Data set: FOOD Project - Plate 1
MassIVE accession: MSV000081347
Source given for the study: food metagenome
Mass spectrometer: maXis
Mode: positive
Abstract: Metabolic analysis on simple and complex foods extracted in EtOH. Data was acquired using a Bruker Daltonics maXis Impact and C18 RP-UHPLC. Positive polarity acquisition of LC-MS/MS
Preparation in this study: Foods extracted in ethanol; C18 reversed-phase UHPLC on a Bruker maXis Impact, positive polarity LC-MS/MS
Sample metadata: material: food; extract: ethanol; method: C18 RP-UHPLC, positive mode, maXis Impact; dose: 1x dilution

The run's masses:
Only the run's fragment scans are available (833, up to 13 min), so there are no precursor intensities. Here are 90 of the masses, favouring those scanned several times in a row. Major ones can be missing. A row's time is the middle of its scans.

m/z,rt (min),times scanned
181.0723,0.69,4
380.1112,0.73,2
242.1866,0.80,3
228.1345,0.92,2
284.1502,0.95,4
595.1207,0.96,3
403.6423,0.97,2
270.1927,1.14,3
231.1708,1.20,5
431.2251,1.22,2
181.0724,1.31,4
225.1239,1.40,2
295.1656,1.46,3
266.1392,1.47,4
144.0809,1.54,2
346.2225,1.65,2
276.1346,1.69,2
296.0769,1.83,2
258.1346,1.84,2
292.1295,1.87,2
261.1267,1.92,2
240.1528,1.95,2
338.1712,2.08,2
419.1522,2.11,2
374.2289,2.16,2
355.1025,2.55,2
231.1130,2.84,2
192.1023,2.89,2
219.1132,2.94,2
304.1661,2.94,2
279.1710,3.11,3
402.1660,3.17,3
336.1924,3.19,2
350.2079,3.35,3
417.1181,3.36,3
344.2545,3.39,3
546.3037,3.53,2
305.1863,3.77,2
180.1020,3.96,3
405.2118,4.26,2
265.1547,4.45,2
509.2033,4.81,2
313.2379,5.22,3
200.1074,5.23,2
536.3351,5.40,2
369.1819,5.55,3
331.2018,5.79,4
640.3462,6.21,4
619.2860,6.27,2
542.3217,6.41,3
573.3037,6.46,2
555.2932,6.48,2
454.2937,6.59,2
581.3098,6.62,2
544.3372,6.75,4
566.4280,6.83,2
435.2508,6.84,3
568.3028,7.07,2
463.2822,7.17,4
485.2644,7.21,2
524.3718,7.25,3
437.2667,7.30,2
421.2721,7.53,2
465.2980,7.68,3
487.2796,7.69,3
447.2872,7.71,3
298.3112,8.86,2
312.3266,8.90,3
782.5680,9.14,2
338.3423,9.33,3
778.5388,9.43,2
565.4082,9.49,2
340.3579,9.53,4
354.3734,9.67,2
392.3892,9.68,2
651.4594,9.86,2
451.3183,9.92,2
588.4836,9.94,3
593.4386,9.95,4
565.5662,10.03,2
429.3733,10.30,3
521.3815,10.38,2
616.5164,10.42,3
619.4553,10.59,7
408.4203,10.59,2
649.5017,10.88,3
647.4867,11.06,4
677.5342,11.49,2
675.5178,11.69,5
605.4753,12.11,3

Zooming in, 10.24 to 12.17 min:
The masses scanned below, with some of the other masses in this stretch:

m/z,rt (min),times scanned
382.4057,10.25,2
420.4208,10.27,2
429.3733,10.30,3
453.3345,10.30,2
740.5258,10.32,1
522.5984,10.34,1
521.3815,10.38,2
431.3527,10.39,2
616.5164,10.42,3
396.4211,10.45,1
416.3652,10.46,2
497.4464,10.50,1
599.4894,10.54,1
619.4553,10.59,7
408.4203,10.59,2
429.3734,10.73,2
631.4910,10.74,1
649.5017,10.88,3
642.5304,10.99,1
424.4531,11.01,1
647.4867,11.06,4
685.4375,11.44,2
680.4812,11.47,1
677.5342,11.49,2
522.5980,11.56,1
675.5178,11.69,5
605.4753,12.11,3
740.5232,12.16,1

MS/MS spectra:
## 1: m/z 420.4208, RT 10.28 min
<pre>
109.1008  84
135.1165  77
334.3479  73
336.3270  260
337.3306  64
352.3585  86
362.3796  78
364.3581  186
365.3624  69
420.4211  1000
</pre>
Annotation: Ion C28H54NO+; neutral C28H53NO, RDBE 3; structure open.
Peak formulas, by exact mass:
- 420.4211 C28H54NO+ precursor
- 364.3581 C24H46NO+ (loss of C4H8)
- 362.3796 C25H48N+ (loss of C3H6O)
- 352.3585 C23H46NO+ (loss of C5H8)
- 336.3270 C22H42NO+ (loss of C6H12)
- 334.3479 C23H44N+ (loss of C5H10O)
- 135.1165 C10H15+
- 109.1008 C8H13+

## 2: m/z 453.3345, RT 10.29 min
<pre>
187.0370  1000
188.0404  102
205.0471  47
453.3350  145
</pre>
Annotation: Best ion formula, uncertain: C28H46NaO3+. (p = 0.58).
Peak formulas, by exact mass:
- 453.3350 C28H46NaO3+ precursor
- 187.0370 C9H8NaO3+
Chance of each structure for C28H46O3 [M+Na]+:
- Cc1c(O)cc2c(c1C=O)OC(C)(CCCC(C)CCCC(C)CCCC(C)C)CC2: 11%
- Cc1cc(O)c(C=O)c2c1OC(C)(CCCC(C)CCCC(C)CCCC(C)C)CC2: 10%
- CC(=O)c1c(O)ccc2c1OC(C)(CCCC(C)CCCC(C)CCCC(C)C)CC2: 6%
- CC(=O)c1cc2c(cc1O)OC(C)(CCCC(C)CCCC(C)CCCC(C)C)CC2: 4%
- none of these: 69%

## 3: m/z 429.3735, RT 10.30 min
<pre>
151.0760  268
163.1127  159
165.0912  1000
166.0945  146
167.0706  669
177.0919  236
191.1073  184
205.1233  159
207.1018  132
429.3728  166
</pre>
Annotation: Best ion formula, uncertain: C29H49O2+. (p = 0.58).
Peak formulas, by exact mass:
- 429.3728 C29H49O2+ precursor
- 205.1233 C13H17O2+
- 191.1073 C12H15O2+
- 177.0919 C11H13O2+
- 165.0912 C10H13O2+
- 163.1127 C11H15O+
- 151.0760 C9H11O2+

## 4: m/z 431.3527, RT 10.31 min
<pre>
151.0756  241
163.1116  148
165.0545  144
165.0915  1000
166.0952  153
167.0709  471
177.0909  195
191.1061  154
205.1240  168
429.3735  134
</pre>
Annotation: Best ion formula, uncertain: C28H47O3+. A better scan would help confirm this. (p = 0.70).
Peak formulas, by exact mass:
- 191.1061 C12H15O2+
- 177.0909 C11H13O2+
- 167.0709 C9H11O3+
- 165.0915 C10H13O2+
- 165.0545 C9H9O3+
- 163.1116 C11H15O+
- 151.0756 C9H11O2+
Chance of each structure for C28H46O3 [M+H]+:
- CC1=C(C)C2=C(CCC(C)(CCCC(C)CCCC(C)CCCC(C)C)O2)C(=O)C1=O: 7%
- CC(=CCC1=C(O)C(C)=C(C)C(=O)C1=O)CCCC(C)CCCC(C)CCCC(C)C: 4%
- Cc1c(O)cc2c(c1C)OC(C)(CCCC(C)CCCC(C)CCCC(C)C)CC2=O: 3%
- none of these: 86%

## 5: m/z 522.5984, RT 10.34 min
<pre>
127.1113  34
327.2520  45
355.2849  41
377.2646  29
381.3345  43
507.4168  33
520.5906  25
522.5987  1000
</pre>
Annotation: Composition C36H76N+; not identified further. A better scan would help confirm this.

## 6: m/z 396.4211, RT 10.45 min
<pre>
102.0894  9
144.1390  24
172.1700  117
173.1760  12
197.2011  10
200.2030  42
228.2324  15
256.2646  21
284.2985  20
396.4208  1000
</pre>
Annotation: [M+H]+ of C26H53NO; a weak lead is N-octyloctadecanamide, CCCCCCCCCCCCCCCCCC(=O)NCCCCCCCC or something close to it. (p = 0.52). Likely class: Fatty Acyls.
Peak formulas, by exact mass:
- 396.4208 C26H54NO+ precursor
- 256.2646 C16H34NO+ (loss of C10H20)
- 228.2324 C14H30NO+ (loss of C12H24)
- 172.1700 C10H22NO+
- 144.1390 C8H18NO+
Chance of each structure for C26H53NO [M+H]+:
- N-octyloctadecanamide, CCCCCCCCCCCCCCCCCC(=O)NCCCCCCCC: 13%
- N-hexadecyldecanamide, CCCCCCCCCCCCCCCCNC(=O)CCCCCCCCC: 12%
- 16-methyl-N-octylheptadecanamide, CCCCCCCCNC(=O)CCCCCCCCCCCCCCC(C)C: 7%
- N,N-dioctyldecanamide, CCCCCCCCCC(=O)N(CCCCCCCC)CCCCCCCC: 4%
- none of these: 64%

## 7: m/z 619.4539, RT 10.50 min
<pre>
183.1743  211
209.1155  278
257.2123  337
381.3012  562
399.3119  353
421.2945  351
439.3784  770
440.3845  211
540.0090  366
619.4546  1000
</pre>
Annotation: Best ion formula, uncertain: C35H64NaO7+.
Peak formulas, by exact mass:
- 619.4546 C35H64NaO7+ precursor
- 439.3784 C27H51O4+ (loss of C8H13NaO3)
- 399.3119 C23H43O5+
- 381.3012 C23H41O4+
- 257.2123 C15H29O3+
- 209.1155 C10H18NaO3+
- 183.1743 C12H23O+

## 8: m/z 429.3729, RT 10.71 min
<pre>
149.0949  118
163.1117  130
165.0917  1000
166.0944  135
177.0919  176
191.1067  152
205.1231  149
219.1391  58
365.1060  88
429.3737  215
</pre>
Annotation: Composition C29H49O2+; not identified further. (p = 0.98). Likely class: Prenol lipids.
Peak formulas, by exact mass:
- 429.3737 C29H49O2+ precursor
- 219.1391 C14H19O2+
- 205.1231 C13H17O2+
- 191.1067 C12H15O2+
- 177.0919 C11H13O2+
- 165.0917 C10H13O2+
- 163.1117 C11H15O+
Chance of each structure for C29H48O2 [M+H]+:
- Cc1c(C)c2c(c(C)c1O)CCC(C)(C=CCC(C)CCCC(C)CCCC(C)C)O2: 26%
- none of these: 74%

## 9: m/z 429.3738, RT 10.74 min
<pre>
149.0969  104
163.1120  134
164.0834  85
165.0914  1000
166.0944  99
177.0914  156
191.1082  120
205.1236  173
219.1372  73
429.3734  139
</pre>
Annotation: C29H49O2+; most likely C29H48O2 as [M+H]+. No structure assigned. (p = 0.74). Likely class: Prenol lipids.
Peak formulas, by exact mass:
- 429.3734 C29H49O2+ precursor
- 219.1372 C14H19O2+
- 177.0914 C11H13O2+
- 165.0914 C10H13O2+
- 163.1120 C11H15O+
- 149.0969 C10H13O+

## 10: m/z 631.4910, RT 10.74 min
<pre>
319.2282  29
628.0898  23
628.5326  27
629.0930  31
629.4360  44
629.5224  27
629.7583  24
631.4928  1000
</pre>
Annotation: Composition C37H68NaO6+; not identified further. A better scan would help confirm this.

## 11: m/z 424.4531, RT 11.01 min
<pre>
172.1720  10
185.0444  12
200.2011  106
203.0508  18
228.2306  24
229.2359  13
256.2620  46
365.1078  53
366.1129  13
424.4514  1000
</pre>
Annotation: Best ion formula, uncertain: C28H58NO+. A better scan would help confirm this.

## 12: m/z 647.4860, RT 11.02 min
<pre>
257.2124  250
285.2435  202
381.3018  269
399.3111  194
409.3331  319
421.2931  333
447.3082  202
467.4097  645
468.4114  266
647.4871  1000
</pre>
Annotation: Best ion formula, uncertain: C37H68NaO7+.
Peak formulas, by exact mass:
- 647.4871 C37H68NaO7+ precursor
- 467.4097 C29H55O4+ (loss of C8H13NaO3)
- 447.3082 C25H44NaO5+
- 421.2931 C23H42NaO5+
- 409.3331 C25H45O4+
- 399.3111 C23H43O5+
- 381.3018 C23H41O4+
- 285.2435 C17H33O3+

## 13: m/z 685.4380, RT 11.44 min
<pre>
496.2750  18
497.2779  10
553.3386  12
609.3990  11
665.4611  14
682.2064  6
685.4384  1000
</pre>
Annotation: Best ion formula, uncertain: C42H63NaO4P+. This ion alone may not settle the call.

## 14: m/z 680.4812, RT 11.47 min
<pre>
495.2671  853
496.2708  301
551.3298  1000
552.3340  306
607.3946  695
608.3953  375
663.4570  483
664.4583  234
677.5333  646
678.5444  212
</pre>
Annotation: [M+NH4]+ of C42H63O4P; best candidate, uncertain: Tris(2,4-di-tert-butylphenyl)phosphate, CC(C)(C)c1ccc(OP(=O)(Oc2ccc(C(C)(C)C)cc2C(C)(C)C)Oc2ccc(C(C)(C)C)cc2C(C)(C)C)c(C(C)(C)C)c1.

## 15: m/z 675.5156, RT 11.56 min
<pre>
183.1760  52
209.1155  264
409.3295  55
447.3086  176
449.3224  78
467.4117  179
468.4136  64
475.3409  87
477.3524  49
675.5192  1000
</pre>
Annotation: Best ion formula, uncertain: C39H72NaO7+.
Peak formulas, by exact mass:
- 675.5192 C39H72NaO7+ precursor
- 475.3409 C27H48NaO5+
- 467.4117 C29H55O4+
- 449.3224 C25H46NaO5+
- 447.3086 C25H44NaO5+
- 409.3295 C23H46NaO4+
- 209.1155 C10H18NaO3+

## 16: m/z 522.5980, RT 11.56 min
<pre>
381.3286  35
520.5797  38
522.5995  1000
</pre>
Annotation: Best ion formula, uncertain: C36H76N+.

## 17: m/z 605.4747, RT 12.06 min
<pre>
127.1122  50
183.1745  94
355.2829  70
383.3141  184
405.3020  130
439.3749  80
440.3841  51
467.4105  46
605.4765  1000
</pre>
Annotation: C35H66NaO6+; most likely C35H66O6 as [M+Na]+. No structure assigned. (p = 0.94). Likely class: Glycerolipids.
Peak formulas, by exact mass:
- 605.4765 C35H66NaO6+ precursor
- 467.4105 C29H55O4+ (loss of C6H11NaO2)
- 439.3749 C25H52NaO4+ (loss of C10H14O2)
- 383.3141 C21H44NaO4+
- 355.2829 C19H40NaO4+
- 183.1745 C12H23O+
- 127.1122 C8H15O+

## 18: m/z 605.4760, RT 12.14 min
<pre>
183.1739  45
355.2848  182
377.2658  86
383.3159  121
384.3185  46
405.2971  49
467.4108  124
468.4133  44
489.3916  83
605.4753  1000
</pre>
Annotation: Best ion formula, uncertain: C35H66NaO6+.
Peak formulas, by exact mass:
- 605.4753 C35H66NaO6+ precursor
- 489.3916 C29H54NaO4+ (loss of C6H12O2)
- 467.4108 C29H55O4+ (loss of C6H11NaO2)
- 405.2971 C23H42NaO4+
- 383.3159 C23H43O4+
- 377.2658 C21H38NaO4+
- 355.2848 C21H39O4+
- 183.1739 C12H23O+

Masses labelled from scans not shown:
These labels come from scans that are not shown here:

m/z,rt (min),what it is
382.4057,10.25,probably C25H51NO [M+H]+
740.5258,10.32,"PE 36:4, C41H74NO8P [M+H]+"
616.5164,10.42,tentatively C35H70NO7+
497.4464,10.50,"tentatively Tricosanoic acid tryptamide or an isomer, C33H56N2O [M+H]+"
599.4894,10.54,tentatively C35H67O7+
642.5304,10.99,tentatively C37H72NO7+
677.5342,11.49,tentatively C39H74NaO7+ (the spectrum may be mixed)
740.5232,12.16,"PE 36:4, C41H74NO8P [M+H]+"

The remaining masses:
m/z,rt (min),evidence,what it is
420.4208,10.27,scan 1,C28H54NO+
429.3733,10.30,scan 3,tentatively C29H49O2+
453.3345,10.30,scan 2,tentatively C28H46NaO3+
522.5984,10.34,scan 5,probably C36H76N+
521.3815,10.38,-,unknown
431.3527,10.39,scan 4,tentatively C28H47O3+
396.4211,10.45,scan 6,"tentatively N-octyloctadecanamide or an isomer, C26H53NO [M+H]+, usually a lab contaminant"
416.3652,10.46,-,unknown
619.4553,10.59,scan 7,tentatively C35H64NaO7+
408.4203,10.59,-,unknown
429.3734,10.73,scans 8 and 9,probably C29H48O2 [M+H]+
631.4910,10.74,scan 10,probably C37H68NaO6+
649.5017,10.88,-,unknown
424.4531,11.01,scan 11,tentatively C28H58NO+
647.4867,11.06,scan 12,tentatively C37H68NaO7+
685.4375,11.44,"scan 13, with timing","probably [M+Na]+ of the molecule that gives 680.4812 (tentatively Tris(2,4-di-tert-butylphenyl)phosphate), usually a lab contaminant"
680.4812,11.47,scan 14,"tentatively Tris(2,4-di-tert-butylphenyl)phosphate, C42H63O4P [M+NH4]+, usually a lab contaminant"
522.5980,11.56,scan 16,tentatively C36H76N+
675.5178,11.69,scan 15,tentatively C39H72NaO7+
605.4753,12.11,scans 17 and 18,probably C35H66O6 [M+Na]+

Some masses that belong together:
- At 11.47 min, 2 masses probably come from one molecule, tentatively Tris(2,4-di-tert-butylphenyl)phosphate (C42H63O4P), usually a lab contaminant: 680.4812 [M+NH4]+ and 685.4375 [M+Na]+.